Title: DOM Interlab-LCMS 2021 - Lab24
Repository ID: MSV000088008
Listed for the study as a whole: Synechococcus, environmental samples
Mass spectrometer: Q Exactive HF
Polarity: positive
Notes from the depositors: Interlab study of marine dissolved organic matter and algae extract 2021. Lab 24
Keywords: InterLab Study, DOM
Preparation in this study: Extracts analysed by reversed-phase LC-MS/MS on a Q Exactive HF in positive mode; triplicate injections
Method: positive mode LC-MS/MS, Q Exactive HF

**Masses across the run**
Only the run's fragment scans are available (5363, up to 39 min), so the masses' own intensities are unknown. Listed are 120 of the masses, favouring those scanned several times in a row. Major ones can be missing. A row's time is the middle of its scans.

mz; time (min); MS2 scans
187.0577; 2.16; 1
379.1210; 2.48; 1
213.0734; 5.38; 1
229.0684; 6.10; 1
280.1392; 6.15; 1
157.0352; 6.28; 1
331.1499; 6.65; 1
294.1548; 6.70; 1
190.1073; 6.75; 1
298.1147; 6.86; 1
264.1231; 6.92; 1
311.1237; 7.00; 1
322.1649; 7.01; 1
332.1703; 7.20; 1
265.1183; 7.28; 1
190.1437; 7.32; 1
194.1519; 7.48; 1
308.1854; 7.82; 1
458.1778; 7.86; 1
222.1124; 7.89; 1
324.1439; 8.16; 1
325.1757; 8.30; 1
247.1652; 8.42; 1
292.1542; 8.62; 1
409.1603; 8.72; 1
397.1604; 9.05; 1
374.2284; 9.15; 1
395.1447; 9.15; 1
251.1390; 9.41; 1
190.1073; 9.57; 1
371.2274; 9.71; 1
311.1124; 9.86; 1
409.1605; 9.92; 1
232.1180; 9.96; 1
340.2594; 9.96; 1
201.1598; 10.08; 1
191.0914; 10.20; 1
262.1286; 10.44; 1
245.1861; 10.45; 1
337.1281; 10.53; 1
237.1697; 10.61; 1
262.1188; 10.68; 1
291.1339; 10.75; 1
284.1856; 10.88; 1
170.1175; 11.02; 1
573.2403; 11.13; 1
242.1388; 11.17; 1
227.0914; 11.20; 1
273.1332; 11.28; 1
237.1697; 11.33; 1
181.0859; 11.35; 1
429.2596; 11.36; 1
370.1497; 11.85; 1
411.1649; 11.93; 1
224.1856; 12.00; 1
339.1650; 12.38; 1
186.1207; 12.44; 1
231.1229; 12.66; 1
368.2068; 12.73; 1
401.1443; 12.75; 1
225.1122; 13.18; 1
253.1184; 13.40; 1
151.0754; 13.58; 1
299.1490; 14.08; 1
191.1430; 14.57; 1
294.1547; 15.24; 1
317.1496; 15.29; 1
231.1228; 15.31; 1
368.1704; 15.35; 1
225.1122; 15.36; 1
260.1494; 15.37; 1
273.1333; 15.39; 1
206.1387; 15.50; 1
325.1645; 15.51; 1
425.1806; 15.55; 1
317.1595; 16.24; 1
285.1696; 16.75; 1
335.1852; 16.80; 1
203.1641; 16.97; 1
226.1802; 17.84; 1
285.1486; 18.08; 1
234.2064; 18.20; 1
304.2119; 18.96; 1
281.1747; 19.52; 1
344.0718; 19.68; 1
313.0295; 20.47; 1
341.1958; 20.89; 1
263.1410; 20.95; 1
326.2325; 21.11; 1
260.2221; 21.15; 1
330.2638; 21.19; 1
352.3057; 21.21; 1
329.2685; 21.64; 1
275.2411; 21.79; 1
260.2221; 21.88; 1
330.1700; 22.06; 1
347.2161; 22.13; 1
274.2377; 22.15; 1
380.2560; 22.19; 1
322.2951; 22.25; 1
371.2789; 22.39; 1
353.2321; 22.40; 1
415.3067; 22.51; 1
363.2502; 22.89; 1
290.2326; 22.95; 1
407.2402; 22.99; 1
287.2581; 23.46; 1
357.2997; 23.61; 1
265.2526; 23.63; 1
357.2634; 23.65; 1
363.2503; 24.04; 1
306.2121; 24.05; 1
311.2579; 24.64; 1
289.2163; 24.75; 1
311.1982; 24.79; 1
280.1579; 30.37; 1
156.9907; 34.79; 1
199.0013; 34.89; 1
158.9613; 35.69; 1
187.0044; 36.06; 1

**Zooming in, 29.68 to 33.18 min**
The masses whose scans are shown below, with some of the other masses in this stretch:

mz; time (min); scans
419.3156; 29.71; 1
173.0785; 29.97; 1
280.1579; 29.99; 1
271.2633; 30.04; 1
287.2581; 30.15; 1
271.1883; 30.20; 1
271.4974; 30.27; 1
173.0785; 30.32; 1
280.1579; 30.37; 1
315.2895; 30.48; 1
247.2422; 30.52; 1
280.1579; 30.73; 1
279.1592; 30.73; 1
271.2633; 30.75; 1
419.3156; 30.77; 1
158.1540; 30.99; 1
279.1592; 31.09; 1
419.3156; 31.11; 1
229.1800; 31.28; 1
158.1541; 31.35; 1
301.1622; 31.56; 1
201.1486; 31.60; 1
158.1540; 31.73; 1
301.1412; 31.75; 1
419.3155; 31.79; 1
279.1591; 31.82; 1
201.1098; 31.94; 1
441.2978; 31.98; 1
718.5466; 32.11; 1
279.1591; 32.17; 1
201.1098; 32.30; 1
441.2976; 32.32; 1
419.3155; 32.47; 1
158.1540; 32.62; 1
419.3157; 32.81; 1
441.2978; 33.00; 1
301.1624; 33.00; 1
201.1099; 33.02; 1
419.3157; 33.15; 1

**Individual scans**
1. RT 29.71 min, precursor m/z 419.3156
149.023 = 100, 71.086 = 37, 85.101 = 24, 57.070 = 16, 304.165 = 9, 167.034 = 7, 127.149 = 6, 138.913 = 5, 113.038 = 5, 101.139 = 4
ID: The ion is best explained as C26H43O4+.
Peaks: 57.070 C4H9+; 71.086 C5H11+; 85.101 C6H13+; 113.038 C9H5+; 127.149 C9H19+; 149.023 C8H5O3+; 167.034 C8H7O4+

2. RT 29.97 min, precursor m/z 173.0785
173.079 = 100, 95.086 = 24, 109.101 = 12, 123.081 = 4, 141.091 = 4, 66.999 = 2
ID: No confident formula. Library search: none.

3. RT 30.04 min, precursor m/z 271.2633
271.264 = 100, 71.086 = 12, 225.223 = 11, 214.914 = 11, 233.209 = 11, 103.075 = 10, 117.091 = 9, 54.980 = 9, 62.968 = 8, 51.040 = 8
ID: Best ion formula, uncertain: C17H35O2+.

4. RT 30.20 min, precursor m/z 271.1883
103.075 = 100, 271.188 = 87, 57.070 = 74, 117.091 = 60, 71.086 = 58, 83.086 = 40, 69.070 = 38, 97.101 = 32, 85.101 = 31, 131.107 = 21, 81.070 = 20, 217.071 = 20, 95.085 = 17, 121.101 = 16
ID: Low-mass fragments fit 131.107 C7H15O2+, 117.091 C6H13O2+, 103.075 C5H11O2+, 85.101 C6H13+, 71.086 C5H11+, 69.070 C5H9+, 57.070 C4H9+. Formula candidates: C13H28NaO4+, score 0.08. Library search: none.

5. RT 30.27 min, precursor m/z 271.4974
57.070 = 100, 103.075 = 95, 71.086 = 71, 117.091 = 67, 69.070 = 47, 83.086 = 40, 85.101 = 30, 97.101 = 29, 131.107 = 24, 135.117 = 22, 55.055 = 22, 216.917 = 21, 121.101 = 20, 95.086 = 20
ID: Low-mass fragments fit 71.086 C5H11+, 69.070 C5H9+, 57.070 C4H9+, 55.055 C4H7+. No confident formula. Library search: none.

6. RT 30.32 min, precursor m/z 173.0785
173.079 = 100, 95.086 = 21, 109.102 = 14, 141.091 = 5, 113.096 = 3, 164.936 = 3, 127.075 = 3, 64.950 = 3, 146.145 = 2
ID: Best ion formula, uncertain: C6H14NaO4+. The call may need more than this one scan.

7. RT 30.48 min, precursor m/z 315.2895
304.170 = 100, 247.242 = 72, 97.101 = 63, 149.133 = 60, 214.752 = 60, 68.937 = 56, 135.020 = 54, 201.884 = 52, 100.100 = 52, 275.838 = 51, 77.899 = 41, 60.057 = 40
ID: C19H39O3+; most likely C19H38O3 as [M+H]+. No structure assigned.

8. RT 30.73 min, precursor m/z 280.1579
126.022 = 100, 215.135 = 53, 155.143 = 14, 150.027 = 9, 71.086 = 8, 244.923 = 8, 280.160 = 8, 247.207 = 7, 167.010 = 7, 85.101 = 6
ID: Tentatively Tau-C10:0, CCCCCCCCCC(=O)NCCS(=O)(=O)O or a related isomer (C12H25NO4S, [M+H]+). Likely class: Fatty Acyls.
Candidates for C12H25NO4S [M+H]+, with the chance of each: Tau-C10:0, CCCCCCCCCC(=O)NCCS(=O)(=O)O: 20%; something else: 80%
Peaks: 71.086 C5H11+; 85.101 C6H13+; 126.022 C2H8NO3S+; 155.143 C10H19O+; 280.160 C12H26NO4S+ (precursor)

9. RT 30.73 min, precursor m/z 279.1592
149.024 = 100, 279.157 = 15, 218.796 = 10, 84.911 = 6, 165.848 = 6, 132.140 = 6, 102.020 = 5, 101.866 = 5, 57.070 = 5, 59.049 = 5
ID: C16H23O4+; most likely C16H22O4 as [M+H]+. No structure assigned. Likely class: Benzene and substituted derivatives.
Peaks: 57.070 C4H9+; 59.049 C3H7O+; 149.024 C8H5O3+; 279.157 C16H23O4+ (precursor)

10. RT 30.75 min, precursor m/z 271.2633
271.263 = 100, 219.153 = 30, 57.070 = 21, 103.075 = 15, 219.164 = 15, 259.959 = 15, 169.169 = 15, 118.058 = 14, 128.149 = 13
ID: C17H35O2+; most likely C17H34O2 as [M+H]+. No structure assigned.

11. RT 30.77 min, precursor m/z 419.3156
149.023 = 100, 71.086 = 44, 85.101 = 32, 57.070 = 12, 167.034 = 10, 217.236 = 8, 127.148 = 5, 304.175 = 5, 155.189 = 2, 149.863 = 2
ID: Formula only (level 4): ion C26H43O4+; adduct uncertain.
Peaks: 57.070 C4H9+; 71.086 C5H11+; 85.101 C6H13+; 127.148 C9H19+; 149.023 C8H5O3+; 167.034 C8H7O4+

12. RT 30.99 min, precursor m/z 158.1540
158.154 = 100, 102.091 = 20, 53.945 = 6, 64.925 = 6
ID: C9H20NO+; most likely C9H19NO as [M+H]+. No structure assigned.
Peaks: 102.091 C5H12NO+; 158.154 C9H20NO+ (precursor)

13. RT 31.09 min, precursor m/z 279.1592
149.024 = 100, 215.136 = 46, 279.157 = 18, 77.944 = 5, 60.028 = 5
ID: C16H23O4+; most likely C16H22O4 as [M+H]+. No structure assigned. Likely class: Benzene and substituted derivatives.
Candidates for C16H22O4 [M+H]+, with the chance of each: Dibutyl phthalate, CCCCOC(=O)c1ccccc1C(=O)OCCCC: 26%; Octyl hydrogen phthalate, CCCCCCCCOC(=O)c1ccccc1C(=O)O: 4%; Diisobutyl phthalate, CC(C)COC(=O)c1ccccc1C(=O)OCC(C)C: 4%; something else: 66%
Peaks: 149.024 C8H5O3+; 279.157 C16H23O4+ (precursor)

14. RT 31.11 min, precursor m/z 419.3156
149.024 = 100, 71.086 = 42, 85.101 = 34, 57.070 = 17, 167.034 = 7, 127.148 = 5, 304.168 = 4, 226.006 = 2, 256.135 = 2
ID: Precursor ion composition C26H43O4+; no structure assigned.
Peaks: 57.070 C4H9+; 71.086 C5H11+; 85.101 C6H13+; 127.148 C9H19+; 149.024 C8H5O3+; 167.034 C8H7O4+

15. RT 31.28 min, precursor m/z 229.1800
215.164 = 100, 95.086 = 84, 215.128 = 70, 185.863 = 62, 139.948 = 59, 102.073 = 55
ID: Best ion formula, uncertain: C13H25O3+.

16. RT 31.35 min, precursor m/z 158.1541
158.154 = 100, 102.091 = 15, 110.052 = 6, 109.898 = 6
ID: C9H20NO+; most likely C9H19NO as [M+H]+. No structure assigned.
Peaks: 102.091 C5H12NO+; 158.154 C9H20NO+ (precursor)

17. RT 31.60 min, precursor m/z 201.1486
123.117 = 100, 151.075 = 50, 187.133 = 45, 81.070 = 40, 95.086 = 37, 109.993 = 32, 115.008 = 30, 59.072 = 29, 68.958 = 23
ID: C11H21O3+; most likely C11H20O3 as [M+H]+. No structure assigned.
Peaks: 81.070 C6H9+; 95.086 C7H11+; 123.117 C9H15+; 187.133 C10H19O3+

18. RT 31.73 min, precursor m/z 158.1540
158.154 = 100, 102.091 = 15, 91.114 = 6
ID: C9H20NO+; most likely C9H19NO as [M+H]+. No structure assigned. A better scan would help confirm this.
Peaks: 102.091 C5H12NO+; 158.154 C9H20NO+ (precursor)

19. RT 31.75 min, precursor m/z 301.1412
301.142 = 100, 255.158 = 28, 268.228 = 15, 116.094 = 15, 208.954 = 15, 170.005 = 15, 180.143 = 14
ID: The ion is C16H22NaO4+. This ion alone may not settle the call.

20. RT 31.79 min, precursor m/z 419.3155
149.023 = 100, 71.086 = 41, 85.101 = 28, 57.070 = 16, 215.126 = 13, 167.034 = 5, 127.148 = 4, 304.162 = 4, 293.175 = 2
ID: Formula candidates: C26H43O4+, score 0.80. The first would be C26H42O4 as [M+H]+. Under C26H43O4+: peaks explained: 167.034 C8H7O4+, 149.023 C8H5O3+, 127.148 C9H19+, 85.101 C6H13+, 71.086 C5H11+, 57.070 C4H9+. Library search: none. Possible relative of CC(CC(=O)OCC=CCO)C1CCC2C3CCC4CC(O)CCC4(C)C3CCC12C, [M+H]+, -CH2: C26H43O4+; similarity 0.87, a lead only.

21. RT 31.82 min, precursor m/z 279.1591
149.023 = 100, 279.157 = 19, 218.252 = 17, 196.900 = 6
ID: C16H23O4+; most likely C16H22O4 as [M+H]+. No structure assigned. Likely class: Benzene and substituted derivatives.
Candidates for C16H22O4 [M+H]+, with the chance of each: Dibutyl phthalate, CCCCOC(=O)c1ccccc1C(=O)OCCCC: 26%; Octyl hydrogen phthalate, CCCCCCCCOC(=O)c1ccccc1C(=O)O: 6%; Diisobutyl phthalate, CC(C)COC(=O)c1ccccc1C(=O)OCC(C)C: 5%; something else: 63%
Peaks: 149.023 C8H5O3+; 279.157 C16H23O4+ (precursor)

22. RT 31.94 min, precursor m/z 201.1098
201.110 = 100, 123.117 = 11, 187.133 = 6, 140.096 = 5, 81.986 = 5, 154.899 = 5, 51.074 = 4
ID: Best ion formula, uncertain: C8H18NaO4+. A better scan would help confirm this.

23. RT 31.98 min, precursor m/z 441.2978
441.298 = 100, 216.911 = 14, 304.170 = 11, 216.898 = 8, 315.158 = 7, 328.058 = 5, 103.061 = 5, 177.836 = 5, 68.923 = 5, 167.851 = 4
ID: The ion is C26H42NaO4+. This ion alone may not settle the call.

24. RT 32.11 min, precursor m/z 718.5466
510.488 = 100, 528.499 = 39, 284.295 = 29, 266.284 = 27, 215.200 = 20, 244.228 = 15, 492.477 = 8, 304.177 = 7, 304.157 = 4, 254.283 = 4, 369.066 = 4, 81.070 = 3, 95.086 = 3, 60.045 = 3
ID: C39H76NO10+; most likely C39H75NO10 as [M+H]+. No structure assigned. Likely class: Sphingolipids.
Candidates for C39H75NO10 [M+H]+, with the chance of each: CCCCCCCCCCCCCCCC(O)C(COC1OC(C(=O)OC)C(O)C(O)C1O)NC(=O)C(O)CCCCCCCCCCCC: 16%; something else: 84%
Peaks: 215.200 C13H27O2+; 244.228 C14H30NO2+; 266.284 C18H36N+; 284.295 C18H38NO+; 492.477 C32H62NO2+; 510.488 C32H64NO3+; 528.499 C32H66NO4+

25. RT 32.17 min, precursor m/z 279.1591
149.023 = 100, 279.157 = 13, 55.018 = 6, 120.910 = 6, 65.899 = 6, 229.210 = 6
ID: C16H23O4+; most likely C16H22O4 as [M+H]+. No structure assigned. Likely class: Benzene and substituted derivatives.
Candidates for C16H22O4 [M+H]+, with the chance of each: Dibutyl phthalate, CCCCOC(=O)c1ccccc1C(=O)OCCCC: 26%; Octyl hydrogen phthalate, CCCCCCCCOC(=O)c1ccccc1C(=O)O: 6%; Diisobutyl phthalate, CC(C)COC(=O)c1ccccc1C(=O)OCC(C)C: 5%; something else: 63%
Peaks: 55.018 C3H3O+; 149.023 C8H5O3+; 279.157 C16H23O4+ (precursor)

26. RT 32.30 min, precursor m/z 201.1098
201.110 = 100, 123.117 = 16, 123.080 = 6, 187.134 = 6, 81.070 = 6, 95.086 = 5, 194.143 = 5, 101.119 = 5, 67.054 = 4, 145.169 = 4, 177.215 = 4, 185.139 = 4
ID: Best ion formula, uncertain: C8H18NaO4+.

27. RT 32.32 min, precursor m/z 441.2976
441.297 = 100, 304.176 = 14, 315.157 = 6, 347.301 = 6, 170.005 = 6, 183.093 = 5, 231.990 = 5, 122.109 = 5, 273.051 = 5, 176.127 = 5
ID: The ion is C26H42NaO4+. This ion alone may not settle the call.

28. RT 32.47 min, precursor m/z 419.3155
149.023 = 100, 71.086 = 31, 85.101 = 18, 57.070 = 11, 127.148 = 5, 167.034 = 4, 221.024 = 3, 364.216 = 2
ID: Formula candidates: C26H43O4+, score 0.83. The first would be C26H42O4 as [M+H]+. Under C26H43O4+: fragments: 167.034 C8H7O4+, 149.023 C8H5O3+, 127.148 C9H19+, 85.101 C6H13+, 71.086 C5H11+, 57.070 C4H9+. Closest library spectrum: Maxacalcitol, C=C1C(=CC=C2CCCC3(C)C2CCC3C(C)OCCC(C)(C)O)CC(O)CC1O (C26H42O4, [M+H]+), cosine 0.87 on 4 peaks; too weak to name it. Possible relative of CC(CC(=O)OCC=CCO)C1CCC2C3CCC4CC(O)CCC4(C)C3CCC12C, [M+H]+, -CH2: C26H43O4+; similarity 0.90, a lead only.

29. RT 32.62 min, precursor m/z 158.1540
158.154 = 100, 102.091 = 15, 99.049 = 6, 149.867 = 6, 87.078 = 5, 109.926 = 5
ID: C9H20NO+; most likely C9H19NO as [M+H]+. No structure assigned.

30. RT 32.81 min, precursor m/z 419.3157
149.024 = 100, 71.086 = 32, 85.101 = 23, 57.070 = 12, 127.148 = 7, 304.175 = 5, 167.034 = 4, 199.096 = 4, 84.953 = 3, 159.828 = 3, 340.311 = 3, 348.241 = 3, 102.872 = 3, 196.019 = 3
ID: Formula candidates: C26H43O4+, score 0.80. The first would be C26H42O4 as [M+H]+. Under C26H43O4+: fragments: 149.024 C8H5O3+, 127.148 C9H19+, 85.101 C6H13+, 71.086 C5H11+, 57.070 C4H9+. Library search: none. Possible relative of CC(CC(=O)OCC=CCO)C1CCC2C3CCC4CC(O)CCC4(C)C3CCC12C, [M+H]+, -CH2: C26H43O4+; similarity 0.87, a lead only.

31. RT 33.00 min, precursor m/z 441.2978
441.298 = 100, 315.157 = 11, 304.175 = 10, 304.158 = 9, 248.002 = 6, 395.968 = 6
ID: The ion is C26H42NaO4+. This ion alone may not settle the call.

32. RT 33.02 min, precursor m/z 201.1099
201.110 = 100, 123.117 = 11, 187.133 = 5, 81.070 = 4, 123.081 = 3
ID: Best ion formula, uncertain: C8H18NaO4+. The call may need more than this one scan.

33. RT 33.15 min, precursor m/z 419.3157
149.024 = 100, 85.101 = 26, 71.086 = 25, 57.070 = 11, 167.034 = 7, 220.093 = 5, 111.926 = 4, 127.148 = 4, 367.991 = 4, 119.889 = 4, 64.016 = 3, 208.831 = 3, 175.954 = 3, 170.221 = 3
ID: Formula candidates: C26H43O4+, score 0.88. The first would be C26H42O4 as [M+H]+. Under C26H43O4+: assigned ions: 167.034 C8H7O4+, 149.024 C8H5O3+, 85.101 C6H13+, 71.086 C5H11+, 57.070 C4H9+. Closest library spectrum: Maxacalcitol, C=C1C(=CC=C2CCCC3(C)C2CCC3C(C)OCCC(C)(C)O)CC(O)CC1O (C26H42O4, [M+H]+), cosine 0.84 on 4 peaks; too weak to name it.

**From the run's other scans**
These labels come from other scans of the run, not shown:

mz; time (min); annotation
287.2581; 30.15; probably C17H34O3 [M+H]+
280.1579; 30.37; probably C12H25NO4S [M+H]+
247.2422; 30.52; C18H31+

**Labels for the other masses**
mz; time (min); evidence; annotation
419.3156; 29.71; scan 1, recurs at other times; C26H43O4+ (perhaps background, or a peak's tail)
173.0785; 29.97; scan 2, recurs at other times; unlabelled (perhaps background, or a peak's tail)
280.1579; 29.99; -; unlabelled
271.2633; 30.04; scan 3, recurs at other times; tentatively C17H35O2+ (perhaps background, or a peak's tail)
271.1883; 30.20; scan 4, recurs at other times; unlabelled (perhaps background, or a peak's tail)
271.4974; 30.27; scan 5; unlabelled
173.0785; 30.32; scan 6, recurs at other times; tentatively C6H14NaO4+ (perhaps background, or a peak's tail)
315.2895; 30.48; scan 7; probably C19H38O3 [M+H]+
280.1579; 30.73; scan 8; tentatively Tau-C10:0 or an isomer, C12H25NO4S [M+H]+
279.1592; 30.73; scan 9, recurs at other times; probably C16H22O4 [M+H]+ (perhaps background, or a peak's tail)
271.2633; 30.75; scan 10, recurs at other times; probably C17H34O2 [M+H]+ (perhaps background, or a peak's tail)
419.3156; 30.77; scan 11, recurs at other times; C26H43O4+ (perhaps background, or a peak's tail)
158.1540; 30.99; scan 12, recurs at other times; probably C9H19NO [M+H]+ (perhaps background, or a peak's tail)
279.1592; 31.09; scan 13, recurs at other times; probably C16H22O4 [M+H]+ (perhaps background, or a peak's tail)
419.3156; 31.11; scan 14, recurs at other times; C26H43O4+ (perhaps background, or a peak's tail)
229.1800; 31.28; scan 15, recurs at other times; tentatively C13H25O3+ (perhaps background, or a peak's tail)
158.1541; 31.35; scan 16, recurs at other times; probably C9H19NO [M+H]+ (perhaps background, or a peak's tail)
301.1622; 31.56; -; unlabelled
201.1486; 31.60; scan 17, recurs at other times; probably C11H20O3 [M+H]+ (perhaps background, or a peak's tail)
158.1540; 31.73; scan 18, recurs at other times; probably C9H19NO [M+H]+ (perhaps background, or a peak's tail)
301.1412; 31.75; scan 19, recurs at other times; probably C16H22NaO4+ (perhaps background, or a peak's tail)
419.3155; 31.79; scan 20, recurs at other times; unlabelled (perhaps background, or a peak's tail)
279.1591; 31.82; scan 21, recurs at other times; probably C16H22O4 [M+H]+ (perhaps background, or a peak's tail)
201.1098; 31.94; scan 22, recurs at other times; tentatively C8H18NaO4+ (perhaps background, or a peak's tail)
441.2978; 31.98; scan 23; probably C26H42NaO4+
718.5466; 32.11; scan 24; probably C39H75NO10 [M+H]+
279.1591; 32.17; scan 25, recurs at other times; probably C16H22O4 [M+H]+ (perhaps background, or a peak's tail)
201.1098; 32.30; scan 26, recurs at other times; tentatively C8H18NaO4+ (perhaps background, or a peak's tail)
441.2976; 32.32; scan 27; probably C26H42NaO4+
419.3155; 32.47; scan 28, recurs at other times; unlabelled (perhaps background, or a peak's tail)
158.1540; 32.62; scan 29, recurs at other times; probably C9H19NO [M+H]+ (perhaps background, or a peak's tail)
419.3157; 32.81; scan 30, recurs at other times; unlabelled (perhaps background, or a peak's tail)
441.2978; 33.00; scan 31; probably C26H42NaO4+
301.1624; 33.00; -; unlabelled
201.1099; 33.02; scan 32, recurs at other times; tentatively C8H18NaO4+ (perhaps background, or a peak's tail)
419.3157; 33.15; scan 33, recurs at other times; unlabelled (perhaps background, or a peak's tail)